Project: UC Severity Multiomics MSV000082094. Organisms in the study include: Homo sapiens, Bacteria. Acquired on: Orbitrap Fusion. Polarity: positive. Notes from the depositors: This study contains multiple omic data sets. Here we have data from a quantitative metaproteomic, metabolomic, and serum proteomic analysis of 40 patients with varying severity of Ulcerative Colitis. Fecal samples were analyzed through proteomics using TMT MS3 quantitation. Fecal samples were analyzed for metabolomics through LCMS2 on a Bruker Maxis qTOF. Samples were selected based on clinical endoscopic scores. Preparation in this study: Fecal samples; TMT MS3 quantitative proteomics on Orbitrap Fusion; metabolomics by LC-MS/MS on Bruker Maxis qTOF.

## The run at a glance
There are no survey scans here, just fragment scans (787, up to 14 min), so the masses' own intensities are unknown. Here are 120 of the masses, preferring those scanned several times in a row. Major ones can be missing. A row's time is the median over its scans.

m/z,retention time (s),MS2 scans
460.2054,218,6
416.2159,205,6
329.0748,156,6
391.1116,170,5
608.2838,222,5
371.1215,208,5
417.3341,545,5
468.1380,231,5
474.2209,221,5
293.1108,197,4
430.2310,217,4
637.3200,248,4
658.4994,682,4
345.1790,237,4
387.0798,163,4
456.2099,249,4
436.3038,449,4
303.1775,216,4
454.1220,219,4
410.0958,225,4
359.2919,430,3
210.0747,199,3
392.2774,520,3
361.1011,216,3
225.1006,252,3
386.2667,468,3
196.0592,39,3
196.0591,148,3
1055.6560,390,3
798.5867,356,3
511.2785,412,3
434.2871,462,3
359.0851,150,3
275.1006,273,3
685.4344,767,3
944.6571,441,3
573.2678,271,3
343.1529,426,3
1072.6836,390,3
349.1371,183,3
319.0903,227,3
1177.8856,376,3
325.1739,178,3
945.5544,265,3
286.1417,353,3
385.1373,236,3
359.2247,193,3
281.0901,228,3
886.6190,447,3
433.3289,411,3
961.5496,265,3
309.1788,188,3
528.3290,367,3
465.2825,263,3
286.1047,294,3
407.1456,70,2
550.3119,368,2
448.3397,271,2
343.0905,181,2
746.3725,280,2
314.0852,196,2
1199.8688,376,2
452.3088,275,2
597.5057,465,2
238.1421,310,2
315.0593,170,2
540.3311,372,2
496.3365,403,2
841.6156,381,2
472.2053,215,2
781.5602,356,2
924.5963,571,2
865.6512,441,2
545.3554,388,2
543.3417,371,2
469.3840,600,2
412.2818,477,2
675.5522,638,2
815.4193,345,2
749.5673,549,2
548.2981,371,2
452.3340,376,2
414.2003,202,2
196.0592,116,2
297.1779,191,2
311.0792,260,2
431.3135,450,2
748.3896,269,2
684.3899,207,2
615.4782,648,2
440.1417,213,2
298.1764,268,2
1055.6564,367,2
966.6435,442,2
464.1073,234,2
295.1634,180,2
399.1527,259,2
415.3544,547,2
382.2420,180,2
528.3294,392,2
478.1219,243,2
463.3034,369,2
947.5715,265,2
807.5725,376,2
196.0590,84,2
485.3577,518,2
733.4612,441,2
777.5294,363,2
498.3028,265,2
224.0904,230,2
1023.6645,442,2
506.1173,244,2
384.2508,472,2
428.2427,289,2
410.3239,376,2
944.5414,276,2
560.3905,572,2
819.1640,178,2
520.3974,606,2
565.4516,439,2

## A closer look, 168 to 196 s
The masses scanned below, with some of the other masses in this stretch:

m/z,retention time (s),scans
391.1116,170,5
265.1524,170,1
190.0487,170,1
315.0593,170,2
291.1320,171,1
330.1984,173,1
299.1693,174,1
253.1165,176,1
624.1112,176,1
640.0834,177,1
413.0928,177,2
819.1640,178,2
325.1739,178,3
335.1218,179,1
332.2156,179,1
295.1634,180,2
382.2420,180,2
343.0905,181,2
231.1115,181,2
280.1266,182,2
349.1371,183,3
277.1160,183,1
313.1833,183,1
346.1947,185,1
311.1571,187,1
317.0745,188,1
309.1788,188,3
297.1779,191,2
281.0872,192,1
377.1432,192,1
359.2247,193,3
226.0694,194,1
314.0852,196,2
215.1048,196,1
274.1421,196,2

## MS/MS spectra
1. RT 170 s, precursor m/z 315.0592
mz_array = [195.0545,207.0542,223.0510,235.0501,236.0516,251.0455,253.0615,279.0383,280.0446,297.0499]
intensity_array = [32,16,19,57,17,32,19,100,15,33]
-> Ion C15H11N2O6+, likely [M+H]+ of C15H10N2O6; structure open.
Fragment ions: 297.0499 C15H9N2O5+ loss of H2O; 207.0542 C13H7N2O+; 195.0545 C12H7N2O+

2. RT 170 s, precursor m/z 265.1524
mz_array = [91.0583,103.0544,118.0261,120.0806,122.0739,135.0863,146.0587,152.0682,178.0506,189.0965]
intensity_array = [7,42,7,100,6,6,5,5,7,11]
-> Ion C14H21N2O3+, likely [M+H]+ of C14H20N2O3; structure open. Likely class: Carboxylic acids and derivatives.
Fragment ions: 146.0587 C9H8NO+; 120.0806 C8H10N+; 103.0544 C8H7+

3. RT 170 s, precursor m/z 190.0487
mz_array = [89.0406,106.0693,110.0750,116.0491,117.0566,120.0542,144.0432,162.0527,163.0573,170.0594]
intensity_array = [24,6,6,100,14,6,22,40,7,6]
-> Ion formula C10H8NO3+; adduct and structure open. Another ion of the same compound would help confirm this.
Fragment ions: 144.0432 C9H6NO+ loss of CH2O2; 117.0566 C8H7N+•; 116.0491 C8H6N+ loss of C2H2O3

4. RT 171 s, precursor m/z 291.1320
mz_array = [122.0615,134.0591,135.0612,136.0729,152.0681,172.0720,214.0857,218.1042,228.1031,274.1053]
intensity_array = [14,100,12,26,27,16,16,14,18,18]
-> Ion C15H19N2O4+, likely [M+H]+ of C15H18N2O4; structure open.
Fragment ions: 218.1042 C12H14N2O2+•; 214.0857 C13H12NO2+ loss of C2H7NO2; 134.0591 C8H8NO+

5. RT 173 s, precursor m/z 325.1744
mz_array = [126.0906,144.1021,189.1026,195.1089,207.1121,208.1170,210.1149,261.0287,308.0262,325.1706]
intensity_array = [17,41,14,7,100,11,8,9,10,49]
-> Tentative composition C16H25N2O5+. A better scan would help confirm this.
Fragment ions: 207.1121 C11H15N2O2+; 189.1026 C11H13N2O+; 144.1021 C7H14NO2+; 126.0906 C7H12NO+

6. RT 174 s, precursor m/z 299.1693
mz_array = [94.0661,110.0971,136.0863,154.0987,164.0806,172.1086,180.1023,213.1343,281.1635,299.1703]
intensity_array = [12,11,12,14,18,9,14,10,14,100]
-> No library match. Formula: undetermined. By mass alone: 136.0863 C7H10N3+.

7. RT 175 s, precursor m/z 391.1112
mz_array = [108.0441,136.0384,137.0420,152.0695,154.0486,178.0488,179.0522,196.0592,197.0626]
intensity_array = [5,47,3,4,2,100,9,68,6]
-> Ion formula C18H19N2O8+; adduct and structure open. Likely class: Benzene and substituted derivatives.
Fragment ions: 196.0592 C9H10NO4+; 178.0488 C9H8NO3+; 136.0384 C7H6NO2+; 108.0441 C6H6NO+

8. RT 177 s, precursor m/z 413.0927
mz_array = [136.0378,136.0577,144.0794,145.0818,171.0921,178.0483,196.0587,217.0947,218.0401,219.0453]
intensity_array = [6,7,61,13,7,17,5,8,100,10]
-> Tentative composition C18H18N2NaO8+. Another ion of the same compound would help confirm this.

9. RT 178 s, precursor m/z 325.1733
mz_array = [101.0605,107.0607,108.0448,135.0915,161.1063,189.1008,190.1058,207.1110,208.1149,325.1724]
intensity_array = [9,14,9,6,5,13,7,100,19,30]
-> Tentative composition C16H25N2O5+. A better scan would help confirm this.

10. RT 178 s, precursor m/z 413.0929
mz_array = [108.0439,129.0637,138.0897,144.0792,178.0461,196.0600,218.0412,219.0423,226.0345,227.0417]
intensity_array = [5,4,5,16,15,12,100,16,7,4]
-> Likely N-Acetyl Mesalazine, CC(=O)Nc1ccc(O)c(C(=O)O)c1 (C9H9NO4, [2M+Na]+). Another ion of the same compound would help confirm this.
Fragment ions: 227.0417 C10H8N2NaO3+; 226.0345 C9H8NO6+; 218.0412 C9H9NNaO4+; 196.0600 C9H10NO4+; 178.0461 C7H9NNaO3+; 108.0439 C6H6NO+

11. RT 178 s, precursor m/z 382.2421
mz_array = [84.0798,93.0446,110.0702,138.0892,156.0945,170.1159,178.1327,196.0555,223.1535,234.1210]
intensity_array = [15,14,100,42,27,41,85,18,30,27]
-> Tentative composition C18H32N5O4+. A better scan would help confirm this.
Fragment ions: 178.1327 C10H16N3+; 138.0892 C6H10N4+•; 110.0702 C5H8N3+; 93.0446 C5H5N2+; 84.0798 C5H10N+
Structure candidates for C18H31N5O4 [M+H]+, most likely first: CC(C)CC(N)C(=O)NC(Cc1cnc[nH]1)C(=O)NC(CC(C)C)C(=O)O, p=11%; CC(C)CC(NC(=O)C(CC(C)C)NC(=O)C(N)Cc1cnc[nH]1)C(=O)O, p=11%; CCC(C)C(NC(=O)C(N)Cc1cnc[nH]1)C(=O)NC(CC(C)C)C(=O)O, p=9%; CCC(C)C(NC(=O)C(NC(=O)C(N)Cc1cnc[nH]1)C(C)CC)C(=O)O, p=7%; CCC(C)C(NC(=O)C(Cc1cnc[nH]1)NC(=O)C(N)CC(C)C)C(=O)O, p=5%; not listed, p=57%

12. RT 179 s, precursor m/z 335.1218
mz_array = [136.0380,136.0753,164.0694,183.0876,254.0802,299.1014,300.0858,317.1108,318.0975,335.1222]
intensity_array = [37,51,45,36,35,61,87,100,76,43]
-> Ion formula C16H19N2O6+; adduct and structure open.
Fragment ions: 335.1222 C16H19N2O6+ (precursor); 318.0975 C16H16NO6+ loss of NH3; 300.0858 C16H14NO5+ loss of H2O + NH3; 299.1014 C16H15N2O4+ loss of 2 H2O; 254.0802 C15H12NO3+; 183.0876 C9H13NO3+•; 164.0694 C9H10NO2+; 136.0753 C8H10NO+; 136.0380 C7H6NO2+

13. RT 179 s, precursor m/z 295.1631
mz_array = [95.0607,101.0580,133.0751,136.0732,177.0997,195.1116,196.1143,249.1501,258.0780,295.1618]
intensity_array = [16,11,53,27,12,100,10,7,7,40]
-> Ion formula C15H23N2O4+; adduct and structure open.
Fragment ions: 295.1618 C15H23N2O4+ (precursor); 195.1116 C10H15N2O2+; 133.0751 C8H9N2+; 95.0607 C5H7N2+

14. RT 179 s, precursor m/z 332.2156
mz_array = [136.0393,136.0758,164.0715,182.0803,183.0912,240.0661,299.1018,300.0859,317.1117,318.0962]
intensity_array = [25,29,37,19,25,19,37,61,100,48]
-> Ion formula C15H30N3O5+; adduct and structure open. A better scan would help confirm this. Some main peaks are unassigned, so the spectrum may be mixed.

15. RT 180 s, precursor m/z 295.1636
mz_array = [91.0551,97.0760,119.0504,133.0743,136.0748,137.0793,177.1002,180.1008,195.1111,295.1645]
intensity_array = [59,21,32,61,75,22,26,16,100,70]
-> Ion formula C15H23N2O4+; adduct and structure open. A better scan would help confirm this.

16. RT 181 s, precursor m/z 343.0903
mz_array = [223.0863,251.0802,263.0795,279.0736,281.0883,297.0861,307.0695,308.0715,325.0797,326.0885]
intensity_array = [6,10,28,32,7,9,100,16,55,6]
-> Ion C17H15N2O6+, likely [M+H]+ of C17H14N2O6; structure open.
Fragment ions: 325.0797 C17H13N2O5+ loss of H2O; 307.0695 C17H11N2O4+ loss of 2 H2O; 297.0861 C16H13N2O4+ loss of CH2O2; 279.0736 C13H13NO6+•; 251.0802 C15H11N2O2+ loss of C2H4O4; 223.0863 C14H11N2O+

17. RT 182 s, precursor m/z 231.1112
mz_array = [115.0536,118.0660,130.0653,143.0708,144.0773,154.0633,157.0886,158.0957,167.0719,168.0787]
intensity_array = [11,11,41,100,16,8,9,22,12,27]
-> Ion formula C13H15N2O2+; adduct and structure open. A better scan would help confirm this. Some main peaks are unassigned, so the spectrum may be mixed.

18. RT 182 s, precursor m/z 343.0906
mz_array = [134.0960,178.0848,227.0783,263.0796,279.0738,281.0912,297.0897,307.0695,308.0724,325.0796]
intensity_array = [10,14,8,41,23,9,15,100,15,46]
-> Ion C17H15N2O6+, likely [M+H]+ of C17H14N2O6; structure open.

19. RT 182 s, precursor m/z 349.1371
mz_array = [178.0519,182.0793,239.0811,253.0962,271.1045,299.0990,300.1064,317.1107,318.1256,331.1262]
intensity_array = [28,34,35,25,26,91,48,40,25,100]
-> Ion C17H21N2O6+, likely [M+H]+ of C17H20N2O6; structure open.

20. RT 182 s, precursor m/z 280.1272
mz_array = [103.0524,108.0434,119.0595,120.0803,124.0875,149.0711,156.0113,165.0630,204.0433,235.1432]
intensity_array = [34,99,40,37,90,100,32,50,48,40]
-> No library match. Tentative formulas, best first: C13H18N3O4+ 0.23. By mass alone: 120.0803 C8H10N+, 119.0595 C7H7N2+. Possible markers: 120.0803 (phenylalanine immonium).

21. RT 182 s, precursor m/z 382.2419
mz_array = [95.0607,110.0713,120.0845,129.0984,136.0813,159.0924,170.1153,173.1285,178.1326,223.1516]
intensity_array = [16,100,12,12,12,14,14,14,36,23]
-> Ion formula C18H32N5O4+; adduct and structure open. A better scan would help confirm this.
Fragment ions: 178.1326 C10H16N3+; 173.1285 C8H17N2O2+; 110.0713 C5H8N3+; 95.0607 C5H7N2+
Structure candidates for C18H31N5O4 [M+H]+, most likely first: CC(C)CC(N)C(=O)NC(Cc1cnc[nH]1)C(=O)NC(CC(C)C)C(=O)O, p=12%; CC(C)CC(NC(=O)C(CC(C)C)NC(=O)C(N)Cc1cnc[nH]1)C(=O)O, p=12%; CCC(C)C(NC(=O)C(N)Cc1cnc[nH]1)C(=O)NC(CC(C)C)C(=O)O, p=10%; CCC(C)C(NC(=O)C(NC(=O)C(N)Cc1cnc[nH]1)C(C)CC)C(=O)O, p=8%; CCC(C)C(NC(=O)C(Cc1cnc[nH]1)NC(=O)C(N)CC(C)C)C(=O)O, p=6%; not listed, p=52%

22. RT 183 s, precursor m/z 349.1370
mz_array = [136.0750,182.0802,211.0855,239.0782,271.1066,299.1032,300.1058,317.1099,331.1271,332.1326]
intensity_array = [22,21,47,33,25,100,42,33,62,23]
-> Ion C17H21N2O6+, likely [M+H]+ of C17H20N2O6; structure open.
Fragment ions: 331.1271 C17H19N2O5+ loss of H2O; 271.1066 C15H15N2O3+ loss of C2H6O3; 239.0782 C11H13NO5+•; 211.0855 C13H11N2O+; 182.0802 C9H12NO3+; 136.0750 C8H10NO+

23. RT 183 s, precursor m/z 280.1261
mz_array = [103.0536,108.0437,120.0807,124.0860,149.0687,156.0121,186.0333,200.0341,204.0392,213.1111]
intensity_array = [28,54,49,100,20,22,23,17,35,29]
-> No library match. Formula: undetermined. By mass alone: 124.0860 C6H10N3+, 120.0807 C8H10N+. Possible markers: 120.0807 (phenylalanine immonium).

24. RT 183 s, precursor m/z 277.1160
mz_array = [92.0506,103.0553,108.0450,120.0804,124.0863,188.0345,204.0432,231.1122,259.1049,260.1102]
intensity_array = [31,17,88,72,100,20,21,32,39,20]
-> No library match. Formula: undetermined. Neutral losses: CH2O2 to 231.1122. By mass alone: 124.0863 C6H10N3+, 120.0804 C8H10N+. Possible markers: 120.0804 (phenylalanine immonium).

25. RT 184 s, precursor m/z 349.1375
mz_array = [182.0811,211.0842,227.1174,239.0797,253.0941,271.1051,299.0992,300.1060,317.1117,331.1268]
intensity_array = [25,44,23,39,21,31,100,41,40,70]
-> Ion C17H21N2O6+, likely [M+H]+ of C17H20N2O6; structure open.
Fragment ions: 331.1268 C17H19N2O5+ loss of H2O; 317.1117 C16H17N2O5+ loss of CH4O; 271.1051 C12H17NO6+•; 253.0941 C12H15NO5+•; 227.1174 C14H15N2O+; 211.0842 C10H13NO4+•; 182.0811 C9H12NO3+

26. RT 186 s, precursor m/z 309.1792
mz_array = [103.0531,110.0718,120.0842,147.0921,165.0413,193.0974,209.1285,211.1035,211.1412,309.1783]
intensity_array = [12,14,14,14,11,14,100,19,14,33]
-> Tentative composition C16H25N2O4+.
Fragment ions: 309.1783 C16H25N2O4+ (precursor); 209.1285 C11H17N2O2+; 193.0974 C10H13N2O2+; 165.0413 C8H7NO3+•; 147.0921 C9H11N2+; 103.0531 C8H7+

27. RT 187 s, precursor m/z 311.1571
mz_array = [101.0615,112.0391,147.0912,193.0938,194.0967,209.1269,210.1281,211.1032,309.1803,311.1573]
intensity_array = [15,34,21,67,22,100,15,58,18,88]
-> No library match. Formula: undetermined. By mass alone: 147.0912 C9H11N2+, 112.0391 C5H6NO2+.

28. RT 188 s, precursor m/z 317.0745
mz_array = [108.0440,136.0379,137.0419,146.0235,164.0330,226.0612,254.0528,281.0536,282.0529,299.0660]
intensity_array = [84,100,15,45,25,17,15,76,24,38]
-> Ion C15H13N2O6+, likely [M+H]+ of C15H12N2O6; structure open.

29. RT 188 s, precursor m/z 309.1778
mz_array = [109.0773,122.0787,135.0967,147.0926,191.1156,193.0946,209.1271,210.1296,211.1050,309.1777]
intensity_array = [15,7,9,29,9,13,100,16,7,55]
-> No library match. Tentative formulas, best first: C16H25N2O4+ 0.44.

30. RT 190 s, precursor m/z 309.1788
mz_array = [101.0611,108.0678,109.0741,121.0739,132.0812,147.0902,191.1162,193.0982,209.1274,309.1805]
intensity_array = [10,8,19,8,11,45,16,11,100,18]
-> Ion C16H25N2O4+, likely [M+H]+ of C16H24N2O4; structure open.
Fragment ions: 309.1805 C16H25N2O4+ (precursor); 209.1274 C11H17N2O2+; 132.0812 C9H10N+

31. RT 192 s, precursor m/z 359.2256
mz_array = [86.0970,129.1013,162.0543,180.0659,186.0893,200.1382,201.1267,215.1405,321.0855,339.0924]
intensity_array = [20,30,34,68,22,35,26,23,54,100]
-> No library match. Formula: undetermined.

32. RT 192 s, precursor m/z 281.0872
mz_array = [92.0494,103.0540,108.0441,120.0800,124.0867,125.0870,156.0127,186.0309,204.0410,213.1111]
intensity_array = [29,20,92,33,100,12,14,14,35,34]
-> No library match. Formula: undetermined. By mass alone: 124.0867 C6H10N3+, 120.0800 C8H10N+, 108.0441 C6H6NO+, 92.0494 C6H6N+. Possible markers: 120.0800 (phenylalanine immonium).

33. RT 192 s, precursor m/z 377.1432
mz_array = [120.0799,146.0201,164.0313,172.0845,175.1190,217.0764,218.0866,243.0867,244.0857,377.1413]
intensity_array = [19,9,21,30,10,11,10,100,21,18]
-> [M+H]+ of C17H20N4O6; best candidate, uncertain: Riboflavin, Cc1cc2nc3c(=O)[nH]c(=O)nc-3n(CC(O)C(O)C(O)CO)c2cc1C. Likely class: Pteridines and derivatives.
Fragment ions: 377.1413 C17H21N4O6+ (precursor); 244.0857 C16H10N3+; 243.0867 C12H11N4O2+; 217.0764 C15H9N2+; 175.1190 C6H15N4O2+; 146.0201 C3H4N3O4+; 120.0799 C8H10N+
Structure candidates for C17H20N4O6 [M+H]+, most likely first: Riboflavin, Cc1cc2nc3c(=O)[nH]c(=O)nc-3n(CC(O)C(O)C(O)CO)c2cc1C, p=63%; Cc1cc2nc(-c3nnco3)c(=O)n(CC(O)C(O)C(O)CO)c2cc1C, p=7%; Cc1cc2nc3[nH]c(=O)n(CC(O)C(O)C(O)CO)c(=O)c3nc2cc1C, p=7%; Cc1cccc2c1nc1c(=O)n(C)c(=O)nc-1n2CC(O)C(O)C(O)CO, p=5%; Cc1cc2nc3c(=O)n(O)c(=O)nc-3n(CC(O)C(O)CCO)c2cc1C (in silico), p=3%; not listed, p=15%

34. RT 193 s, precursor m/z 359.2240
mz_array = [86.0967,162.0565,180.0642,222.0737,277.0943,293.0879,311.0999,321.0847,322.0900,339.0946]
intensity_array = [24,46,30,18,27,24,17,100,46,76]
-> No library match. Formula: undetermined. By mass alone: 86.0967 C5H12N+. Possible markers: 86.0967 (leucine or isoleucine immonium).

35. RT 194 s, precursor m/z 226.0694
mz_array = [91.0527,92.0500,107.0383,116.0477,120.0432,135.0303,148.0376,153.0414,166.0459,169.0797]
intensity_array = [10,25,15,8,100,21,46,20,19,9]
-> Tentative composition C10H12NO5+. The call may need more than this one scan.
Fragment ions: 153.0414 C7H7NO3+•; 135.0303 C7H5NO2+•; 120.0432 C7H6NO+; 92.0500 C6H6N+
Structure candidates for C10H11NO5 [M+H]+, most likely first: O=C(O)CCNc1cc(C(=O)O)ccc1O (in silico), p=11%; not listed, p=89%

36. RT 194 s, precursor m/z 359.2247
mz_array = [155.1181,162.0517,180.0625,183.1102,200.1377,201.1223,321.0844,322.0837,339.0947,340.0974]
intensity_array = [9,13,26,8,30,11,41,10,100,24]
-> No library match. Formula: undetermined.

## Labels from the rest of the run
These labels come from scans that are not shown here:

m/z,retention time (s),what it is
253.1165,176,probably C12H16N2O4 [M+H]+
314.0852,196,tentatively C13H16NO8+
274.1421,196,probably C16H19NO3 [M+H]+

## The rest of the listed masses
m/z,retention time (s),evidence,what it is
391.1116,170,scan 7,C18H19N2O8+
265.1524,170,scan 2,probably C14H20N2O3 [M+H]+
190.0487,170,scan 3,probably C10H8NO3+
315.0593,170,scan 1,probably C15H10N2O6 [M+H]+
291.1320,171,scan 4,probably C15H18N2O4 [M+H]+
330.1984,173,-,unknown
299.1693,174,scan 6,unknown
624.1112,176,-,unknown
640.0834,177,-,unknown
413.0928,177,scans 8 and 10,"likely N-Acetyl Mesalazine, C9H9NO4 [2M+Na]+"
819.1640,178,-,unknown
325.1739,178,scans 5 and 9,tentatively C16H25N2O5+
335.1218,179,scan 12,C16H19N2O6+
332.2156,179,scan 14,probably C15H30N3O5+ (the spectrum may be mixed)
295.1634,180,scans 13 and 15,C15H23N2O4+
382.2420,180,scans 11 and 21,tentatively C18H32N5O4+
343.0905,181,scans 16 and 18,probably C17H14N2O6 [M+H]+
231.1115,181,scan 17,probably C13H15N2O2+ (the spectrum may be mixed)
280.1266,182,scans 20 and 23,unknown
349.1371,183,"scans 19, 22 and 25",probably C17H20N2O6 [M+H]+
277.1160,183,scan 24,unknown
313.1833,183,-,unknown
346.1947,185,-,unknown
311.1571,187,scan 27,unknown
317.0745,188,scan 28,probably C15H12N2O6 [M+H]+
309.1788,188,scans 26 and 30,probably C16H24N2O4 [M+H]+
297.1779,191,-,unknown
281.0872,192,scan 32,unknown
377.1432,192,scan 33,"tentatively Riboflavin, C17H20N4O6 [M+H]+"
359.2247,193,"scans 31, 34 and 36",unknown
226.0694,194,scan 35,tentatively C10H12NO5+
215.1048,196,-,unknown